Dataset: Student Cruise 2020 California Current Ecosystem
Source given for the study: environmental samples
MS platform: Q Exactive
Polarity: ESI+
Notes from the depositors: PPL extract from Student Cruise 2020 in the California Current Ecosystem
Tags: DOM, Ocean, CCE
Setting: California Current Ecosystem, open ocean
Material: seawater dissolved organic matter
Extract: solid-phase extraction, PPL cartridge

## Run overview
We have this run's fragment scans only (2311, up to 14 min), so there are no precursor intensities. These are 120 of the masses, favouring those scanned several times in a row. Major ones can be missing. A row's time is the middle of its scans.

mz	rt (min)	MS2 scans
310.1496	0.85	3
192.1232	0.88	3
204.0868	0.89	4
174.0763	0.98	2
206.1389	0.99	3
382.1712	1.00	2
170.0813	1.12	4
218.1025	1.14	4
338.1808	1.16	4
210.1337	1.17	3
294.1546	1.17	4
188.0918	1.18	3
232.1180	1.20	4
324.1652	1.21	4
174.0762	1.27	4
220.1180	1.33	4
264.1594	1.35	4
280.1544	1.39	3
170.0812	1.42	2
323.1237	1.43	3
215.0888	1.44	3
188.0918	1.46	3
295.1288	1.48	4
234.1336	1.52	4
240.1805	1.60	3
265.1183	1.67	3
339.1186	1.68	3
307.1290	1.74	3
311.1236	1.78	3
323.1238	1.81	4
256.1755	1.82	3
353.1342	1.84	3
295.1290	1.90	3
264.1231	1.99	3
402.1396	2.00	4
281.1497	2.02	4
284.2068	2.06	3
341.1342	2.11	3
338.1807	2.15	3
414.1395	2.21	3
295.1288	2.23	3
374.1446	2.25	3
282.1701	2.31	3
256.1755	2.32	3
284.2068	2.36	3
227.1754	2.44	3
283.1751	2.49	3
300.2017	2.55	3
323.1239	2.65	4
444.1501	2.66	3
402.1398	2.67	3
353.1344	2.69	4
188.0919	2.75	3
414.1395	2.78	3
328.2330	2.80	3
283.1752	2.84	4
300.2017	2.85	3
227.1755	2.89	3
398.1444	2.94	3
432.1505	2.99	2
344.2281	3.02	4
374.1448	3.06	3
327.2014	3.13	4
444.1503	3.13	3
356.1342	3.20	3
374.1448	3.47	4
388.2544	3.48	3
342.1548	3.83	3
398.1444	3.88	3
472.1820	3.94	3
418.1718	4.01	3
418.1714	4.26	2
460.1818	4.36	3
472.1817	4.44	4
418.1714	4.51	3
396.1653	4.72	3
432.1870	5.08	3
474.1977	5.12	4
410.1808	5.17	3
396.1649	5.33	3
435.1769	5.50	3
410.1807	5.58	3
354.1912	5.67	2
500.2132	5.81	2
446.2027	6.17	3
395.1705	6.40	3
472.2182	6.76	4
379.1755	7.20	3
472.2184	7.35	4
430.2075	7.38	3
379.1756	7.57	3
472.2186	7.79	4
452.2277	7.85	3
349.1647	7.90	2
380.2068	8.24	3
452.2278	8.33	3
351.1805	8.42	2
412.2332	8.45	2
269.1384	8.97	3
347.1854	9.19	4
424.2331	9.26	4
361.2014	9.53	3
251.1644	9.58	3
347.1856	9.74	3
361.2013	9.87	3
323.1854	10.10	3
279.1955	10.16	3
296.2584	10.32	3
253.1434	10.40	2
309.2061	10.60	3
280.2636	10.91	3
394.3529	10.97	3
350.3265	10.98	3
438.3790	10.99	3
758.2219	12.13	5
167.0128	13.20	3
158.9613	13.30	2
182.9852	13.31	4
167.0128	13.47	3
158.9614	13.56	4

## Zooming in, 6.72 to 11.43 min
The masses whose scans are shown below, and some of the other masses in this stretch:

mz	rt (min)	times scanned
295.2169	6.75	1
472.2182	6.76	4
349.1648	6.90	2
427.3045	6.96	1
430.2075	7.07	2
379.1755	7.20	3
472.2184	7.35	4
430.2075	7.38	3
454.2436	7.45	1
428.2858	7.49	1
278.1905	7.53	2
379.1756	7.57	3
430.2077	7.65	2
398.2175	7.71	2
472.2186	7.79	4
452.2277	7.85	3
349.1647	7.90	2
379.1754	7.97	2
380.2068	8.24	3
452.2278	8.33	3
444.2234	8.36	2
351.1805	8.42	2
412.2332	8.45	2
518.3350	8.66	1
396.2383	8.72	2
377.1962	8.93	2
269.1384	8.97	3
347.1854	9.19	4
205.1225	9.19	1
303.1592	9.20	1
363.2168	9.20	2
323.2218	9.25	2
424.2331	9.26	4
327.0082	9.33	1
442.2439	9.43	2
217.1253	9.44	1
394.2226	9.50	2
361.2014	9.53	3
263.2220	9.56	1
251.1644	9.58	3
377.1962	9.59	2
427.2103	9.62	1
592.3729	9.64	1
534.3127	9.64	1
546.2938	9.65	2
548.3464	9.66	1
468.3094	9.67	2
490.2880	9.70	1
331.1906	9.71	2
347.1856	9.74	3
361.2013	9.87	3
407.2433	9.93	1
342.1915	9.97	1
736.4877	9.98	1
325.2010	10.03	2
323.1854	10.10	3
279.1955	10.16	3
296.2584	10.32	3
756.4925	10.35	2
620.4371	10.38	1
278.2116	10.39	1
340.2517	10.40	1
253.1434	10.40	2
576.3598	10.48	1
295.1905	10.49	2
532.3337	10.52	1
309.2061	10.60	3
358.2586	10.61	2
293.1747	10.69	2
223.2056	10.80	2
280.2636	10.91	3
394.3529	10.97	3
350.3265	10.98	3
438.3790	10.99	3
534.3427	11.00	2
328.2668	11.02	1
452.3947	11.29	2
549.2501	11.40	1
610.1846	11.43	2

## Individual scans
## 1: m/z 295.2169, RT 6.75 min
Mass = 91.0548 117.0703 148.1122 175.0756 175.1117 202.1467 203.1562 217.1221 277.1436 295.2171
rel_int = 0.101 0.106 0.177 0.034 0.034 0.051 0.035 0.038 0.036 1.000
The ion is C20H27N2+. A better scan would help confirm this.
Peak assignments: 91.0548 C7H7+; 117.0703 C9H9+; 148.1122 C10H14N+; 202.1467 C13H18N2+•; 295.2171 C20H27N2+ precursor

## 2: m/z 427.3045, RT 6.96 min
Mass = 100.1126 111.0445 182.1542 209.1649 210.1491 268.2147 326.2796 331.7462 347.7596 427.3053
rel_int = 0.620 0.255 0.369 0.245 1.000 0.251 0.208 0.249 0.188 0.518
By mass alone: 111.0445 C6H7O2+, 100.1126 C6H14N+. No confident formula. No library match.

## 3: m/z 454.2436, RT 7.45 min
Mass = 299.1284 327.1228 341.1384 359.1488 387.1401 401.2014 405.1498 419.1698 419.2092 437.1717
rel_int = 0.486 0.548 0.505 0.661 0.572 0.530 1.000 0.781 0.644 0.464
C23H36NO8+; most likely C23H32O8 as [M+NH4]+. No structure assigned. Some main peaks are unassigned, so the spectrum may be mixed.

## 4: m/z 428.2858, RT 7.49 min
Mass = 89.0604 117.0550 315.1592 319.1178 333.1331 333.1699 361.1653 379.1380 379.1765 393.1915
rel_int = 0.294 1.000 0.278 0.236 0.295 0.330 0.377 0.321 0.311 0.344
By mass alone: 117.0550 C5H9O3+, 89.0604 C4H9O2+. Possible markers: 89.0604 (polyethylene glycol unit). No confident formula. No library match.

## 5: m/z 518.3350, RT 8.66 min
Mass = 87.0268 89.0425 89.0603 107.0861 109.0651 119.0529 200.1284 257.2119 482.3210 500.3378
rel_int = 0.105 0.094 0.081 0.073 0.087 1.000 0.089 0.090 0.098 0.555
By mass alone: 109.0651 C7H9O+, 107.0861 C8H11+, 89.0603 C4H9O2+. No confident formula. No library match.

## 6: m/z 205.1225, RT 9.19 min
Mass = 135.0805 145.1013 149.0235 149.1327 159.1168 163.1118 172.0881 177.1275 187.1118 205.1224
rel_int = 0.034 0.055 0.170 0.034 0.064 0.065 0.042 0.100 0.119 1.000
The ion is C13H17O2+.
Peak assignments: 135.0805 C9H11O+ loss of C4H6O; 145.1013 C11H13+ loss of C2H4O2; 149.1327 C11H17+ loss of C2O2; 159.1168 C12H15+ loss of CH2O2; 163.1118 C11H15O+ loss of C2H2O; 172.0881 C12H12O+•; 177.1275 C12H17O+ loss of CO; 187.1118 C13H15O+ loss of H2O; 205.1224 C13H17O2+ precursor

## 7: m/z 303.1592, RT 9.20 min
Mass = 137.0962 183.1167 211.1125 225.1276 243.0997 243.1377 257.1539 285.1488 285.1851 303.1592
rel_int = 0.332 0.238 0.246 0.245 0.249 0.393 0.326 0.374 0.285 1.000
The ion is C18H23O4+.
Peak assignments: 137.0962 C9H13O+; 183.1167 C14H15+; 211.1125 C15H15O+ loss of C3H8O3; 225.1276 C16H17O+ loss of C2H6O3; 257.1539 C17H21O2+ loss of CH2O2; 285.1488 C18H21O3+ loss of H2O; 303.1592 C18H23O4+ precursor

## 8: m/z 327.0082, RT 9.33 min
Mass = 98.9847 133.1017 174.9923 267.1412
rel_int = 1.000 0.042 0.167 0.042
Ion formula probably C9H19Cl3O4P+. This spectrum alone may not be enough to confirm it.

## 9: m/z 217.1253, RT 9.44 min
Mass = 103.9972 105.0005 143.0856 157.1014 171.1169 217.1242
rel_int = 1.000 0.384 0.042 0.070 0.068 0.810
No confident formula. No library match.

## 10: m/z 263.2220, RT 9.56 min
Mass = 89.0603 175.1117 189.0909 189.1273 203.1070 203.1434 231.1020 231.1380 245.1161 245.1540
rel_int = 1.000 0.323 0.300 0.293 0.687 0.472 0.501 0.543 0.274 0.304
C14H31O4+; most likely C14H30O4 as [M+H]+. No structure assigned. Some main peaks are unassigned, so the spectrum may be mixed.

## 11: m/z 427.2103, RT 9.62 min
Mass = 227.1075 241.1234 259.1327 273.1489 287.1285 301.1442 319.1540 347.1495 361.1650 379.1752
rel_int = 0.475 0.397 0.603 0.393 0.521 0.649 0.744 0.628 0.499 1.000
No confident formula. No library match.

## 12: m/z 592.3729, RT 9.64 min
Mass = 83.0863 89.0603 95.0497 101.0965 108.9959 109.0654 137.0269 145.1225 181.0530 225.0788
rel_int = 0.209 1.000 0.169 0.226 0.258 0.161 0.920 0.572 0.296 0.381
By mass alone: 145.1225 C8H17O2+, 109.0654 C7H9O+, 101.0965 C6H13O+, 95.0497 C6H7O+, 89.0603 C4H9O2+, 83.0863 C6H11+. Possible markers: 89.0603 (polyethylene glycol unit). No confident formula. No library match.

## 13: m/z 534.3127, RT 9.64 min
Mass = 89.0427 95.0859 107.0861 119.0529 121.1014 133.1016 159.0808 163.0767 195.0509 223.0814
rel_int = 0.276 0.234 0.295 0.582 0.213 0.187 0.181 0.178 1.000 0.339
By mass alone: 133.1016 C10H13+, 121.1014 C9H13+, 107.0861 C8H11+, 95.0859 C7H11+. No confident formula. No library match.

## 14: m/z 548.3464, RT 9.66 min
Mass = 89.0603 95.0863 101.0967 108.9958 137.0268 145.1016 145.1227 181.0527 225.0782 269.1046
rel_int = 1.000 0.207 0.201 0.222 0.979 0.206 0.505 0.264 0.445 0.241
By mass alone: 145.1227 C8H17O2+, 145.1016 C11H13+, 101.0967 C6H13O+, 95.0863 C7H11+, 89.0603 C4H9O2+. Possible markers: 89.0603 (polyethylene glycol unit). No confident formula. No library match.

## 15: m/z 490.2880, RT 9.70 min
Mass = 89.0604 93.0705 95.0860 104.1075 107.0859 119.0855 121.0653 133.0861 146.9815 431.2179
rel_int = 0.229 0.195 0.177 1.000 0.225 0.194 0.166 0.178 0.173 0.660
Probably LPC 14:0, C22H46NO7P, as [M+Na]+.
Peak assignments: 89.0604 C4H9O2+; 93.0705 C7H9+; 95.0860 C7H11+; 104.1075 C5H14NO+; 107.0859 C8H11+; 119.0855 C9H11+; 121.0653 C8H9O+; 133.0861 C6H13O3+; 146.9815 C2H5NaO4P+; 431.2179 C19H37NaO7P+ loss of C3H9N

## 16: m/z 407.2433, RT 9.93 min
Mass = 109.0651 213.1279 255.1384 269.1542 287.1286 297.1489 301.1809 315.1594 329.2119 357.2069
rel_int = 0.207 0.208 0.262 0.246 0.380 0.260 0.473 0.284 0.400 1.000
C23H35O6+; most likely C23H34O6 as [M+H]+. No structure assigned.
Peak assignments: 109.0651 C7H9O+; 213.1279 C15H17O+; 301.1809 C19H25O3+; 329.2119 C21H29O3+ loss of C2H6O3; 357.2069 C22H29O4+

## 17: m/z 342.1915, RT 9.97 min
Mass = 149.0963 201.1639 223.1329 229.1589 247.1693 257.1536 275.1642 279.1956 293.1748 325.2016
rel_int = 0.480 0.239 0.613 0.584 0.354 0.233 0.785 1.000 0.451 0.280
Ion formula probably C17H28NO6+.

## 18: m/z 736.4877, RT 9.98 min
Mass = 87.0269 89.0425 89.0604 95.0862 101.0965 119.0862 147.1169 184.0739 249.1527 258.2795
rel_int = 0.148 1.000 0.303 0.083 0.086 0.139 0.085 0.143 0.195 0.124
By mass alone: 147.1169 C11H15+, 119.0862 C9H11+, 101.0965 C6H13O+, 95.0862 C7H11+, 89.0604 C4H9O2+. Possible markers: 89.0604 (polyethylene glycol unit). No confident formula. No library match.

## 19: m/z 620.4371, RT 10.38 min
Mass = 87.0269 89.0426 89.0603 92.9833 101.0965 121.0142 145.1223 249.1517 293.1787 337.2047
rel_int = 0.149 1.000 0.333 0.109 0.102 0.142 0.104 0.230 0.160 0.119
Ion formula probably C32H62NO10+. This spectrum alone may not be enough to confirm it.
Peak assignments: 89.0603 C4H9O2+; 101.0965 C6H13O+; 121.0142 C3H5O5+; 145.1223 C8H17O2+; 249.1517 C18H19N+•; 293.1787 C20H23NO+•; 337.2047 C22H27NO2+•

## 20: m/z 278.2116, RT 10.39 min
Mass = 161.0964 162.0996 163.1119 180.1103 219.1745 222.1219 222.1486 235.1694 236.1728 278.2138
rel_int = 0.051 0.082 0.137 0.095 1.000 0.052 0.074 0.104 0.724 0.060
Ion formula probably C17H28NO2+.
Peak assignments: 161.0964 C11H13O+; 163.1119 C11H15O+; 219.1745 C15H23O+ loss of C2H5NO; 235.1694 C15H23O2+ loss of C2H5N; 278.2138 C17H28NO2+ precursor

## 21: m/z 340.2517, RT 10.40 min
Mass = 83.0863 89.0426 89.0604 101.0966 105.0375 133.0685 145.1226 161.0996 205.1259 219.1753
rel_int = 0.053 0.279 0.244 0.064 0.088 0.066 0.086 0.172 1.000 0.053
By mass alone: 101.0966 C6H13O+, 89.0604 C4H9O2+, 83.0863 C6H11+. Possible markers: 89.0604 (polyethylene glycol unit). No confident formula. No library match.

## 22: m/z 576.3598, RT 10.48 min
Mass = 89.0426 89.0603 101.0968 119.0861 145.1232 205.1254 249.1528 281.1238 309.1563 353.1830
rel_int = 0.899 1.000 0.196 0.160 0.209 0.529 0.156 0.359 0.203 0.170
By mass alone: 145.1232 C8H17O2+, 119.0861 C9H11+, 101.0968 C6H13O+, 89.0603 C4H9O2+. Possible markers: 89.0603 (polyethylene glycol unit). No confident formula. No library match.

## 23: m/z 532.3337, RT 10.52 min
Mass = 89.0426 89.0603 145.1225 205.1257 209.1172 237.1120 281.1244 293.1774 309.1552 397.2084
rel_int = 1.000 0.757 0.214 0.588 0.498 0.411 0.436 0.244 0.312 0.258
By mass alone: 145.1225 C8H17O2+, 89.0603 C4H9O2+. Possible markers: 89.0603 (polyethylene glycol unit). No confident formula. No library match.

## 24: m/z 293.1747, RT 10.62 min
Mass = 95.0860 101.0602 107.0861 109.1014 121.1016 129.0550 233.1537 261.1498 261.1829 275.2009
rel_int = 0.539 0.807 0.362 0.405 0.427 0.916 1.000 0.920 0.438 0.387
The ion is C17H25O4+. A better scan would help confirm this.
Peak assignments: 95.0860 C7H11+; 101.0602 C5H9O2+; 107.0861 C8H11+; 109.1014 C8H13+; 121.1016 C9H13+; 129.0550 C6H9O3+; 233.1537 C15H21O2+ loss of C2H4O2; 261.1498 C16H21O3+ loss of CH4O

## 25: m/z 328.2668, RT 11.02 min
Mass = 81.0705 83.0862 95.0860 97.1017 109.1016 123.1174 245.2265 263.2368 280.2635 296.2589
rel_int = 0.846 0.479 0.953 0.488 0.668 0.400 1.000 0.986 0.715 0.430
Neutral losses: CH4S to 280.2635. By mass alone: 123.1174 C9H15+, 109.1016 C8H13+, 97.1017 C7H13+, 95.0860 C7H11+, 83.0862 C6H11+, 81.0705 C6H9+. No confident formula. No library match.

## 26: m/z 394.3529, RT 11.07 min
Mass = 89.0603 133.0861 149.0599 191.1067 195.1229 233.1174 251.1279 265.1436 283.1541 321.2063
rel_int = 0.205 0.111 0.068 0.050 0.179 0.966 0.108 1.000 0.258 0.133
C21H48NO5+; most likely C21H44O5 as [M+NH4]+. No structure assigned. Some main peaks are unassigned, so the spectrum may be mixed.

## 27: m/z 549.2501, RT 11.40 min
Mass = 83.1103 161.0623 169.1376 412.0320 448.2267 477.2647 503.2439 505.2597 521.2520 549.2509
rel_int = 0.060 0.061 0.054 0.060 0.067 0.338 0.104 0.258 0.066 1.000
The ion is C33H33N4O4+.

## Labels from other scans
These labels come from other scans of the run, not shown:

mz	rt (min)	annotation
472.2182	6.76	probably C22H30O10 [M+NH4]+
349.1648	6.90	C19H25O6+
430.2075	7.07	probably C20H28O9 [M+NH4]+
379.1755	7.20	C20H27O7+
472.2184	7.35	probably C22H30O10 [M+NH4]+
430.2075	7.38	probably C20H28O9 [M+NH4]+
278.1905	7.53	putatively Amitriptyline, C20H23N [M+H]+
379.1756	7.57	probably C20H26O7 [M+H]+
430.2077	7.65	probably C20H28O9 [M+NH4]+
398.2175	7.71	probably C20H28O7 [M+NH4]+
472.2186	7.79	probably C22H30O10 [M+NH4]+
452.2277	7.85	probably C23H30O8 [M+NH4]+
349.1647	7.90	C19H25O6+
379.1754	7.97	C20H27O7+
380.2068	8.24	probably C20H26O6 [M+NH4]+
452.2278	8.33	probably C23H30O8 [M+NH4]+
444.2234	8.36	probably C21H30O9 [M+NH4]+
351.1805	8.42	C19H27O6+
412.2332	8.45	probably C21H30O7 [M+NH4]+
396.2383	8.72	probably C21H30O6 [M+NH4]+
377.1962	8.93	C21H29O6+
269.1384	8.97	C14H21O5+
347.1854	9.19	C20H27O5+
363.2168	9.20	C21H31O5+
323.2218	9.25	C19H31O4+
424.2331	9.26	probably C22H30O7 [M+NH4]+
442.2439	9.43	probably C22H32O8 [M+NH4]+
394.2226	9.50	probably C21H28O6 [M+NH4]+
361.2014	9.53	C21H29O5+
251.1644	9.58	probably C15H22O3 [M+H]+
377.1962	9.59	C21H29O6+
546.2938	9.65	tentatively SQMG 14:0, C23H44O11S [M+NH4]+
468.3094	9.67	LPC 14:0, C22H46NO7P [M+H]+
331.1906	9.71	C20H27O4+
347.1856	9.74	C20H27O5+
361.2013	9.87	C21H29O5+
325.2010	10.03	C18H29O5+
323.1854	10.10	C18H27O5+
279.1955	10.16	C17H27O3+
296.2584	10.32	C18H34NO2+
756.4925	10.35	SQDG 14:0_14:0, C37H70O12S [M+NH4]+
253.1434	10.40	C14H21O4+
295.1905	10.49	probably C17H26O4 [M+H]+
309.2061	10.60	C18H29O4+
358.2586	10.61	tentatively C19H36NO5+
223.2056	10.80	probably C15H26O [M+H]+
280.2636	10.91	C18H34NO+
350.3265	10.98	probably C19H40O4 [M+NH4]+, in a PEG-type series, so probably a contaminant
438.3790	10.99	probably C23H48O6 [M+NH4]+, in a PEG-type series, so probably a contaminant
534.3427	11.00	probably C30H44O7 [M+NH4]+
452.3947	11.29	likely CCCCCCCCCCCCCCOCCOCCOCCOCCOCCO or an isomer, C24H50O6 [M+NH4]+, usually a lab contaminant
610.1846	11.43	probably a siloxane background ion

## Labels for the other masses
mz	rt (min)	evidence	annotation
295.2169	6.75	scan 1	probably C20H27N2+
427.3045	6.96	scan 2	not assigned
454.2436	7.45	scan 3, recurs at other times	probably C23H32O8 [M+NH4]+ (the spectrum may be mixed) (perhaps background, or a peak's tail)
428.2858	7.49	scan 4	not assigned
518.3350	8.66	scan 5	not assigned
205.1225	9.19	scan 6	C13H17O2+
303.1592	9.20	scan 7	C18H23O4+
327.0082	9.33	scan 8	tentatively C9H19Cl3O4P+
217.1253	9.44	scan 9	not assigned
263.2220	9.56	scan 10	probably C14H30O4 [M+H]+ (the spectrum may be mixed)
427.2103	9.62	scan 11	not assigned
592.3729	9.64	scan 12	not assigned
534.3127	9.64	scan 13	not assigned
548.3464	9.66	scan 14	not assigned
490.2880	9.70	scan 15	likely LPC 14:0, C22H46NO7P [M+Na]+
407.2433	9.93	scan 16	probably C23H34O6 [M+H]+
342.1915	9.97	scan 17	tentatively C17H28NO6+
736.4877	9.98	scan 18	not assigned
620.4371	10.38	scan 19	tentatively C32H62NO10+
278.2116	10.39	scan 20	tentatively C17H28NO2+
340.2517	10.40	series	probably a PEG-type polymer or detergent, in a series with steps of C2H4O
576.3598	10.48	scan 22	not assigned
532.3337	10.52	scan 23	not assigned
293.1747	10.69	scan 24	probably C17H25O4+
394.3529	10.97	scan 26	probably C21H44O5 [M+NH4]+ (the spectrum may be mixed), in a PEG-type series, so probably a contaminant
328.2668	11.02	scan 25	not assigned
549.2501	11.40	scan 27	probably C33H33N4O4+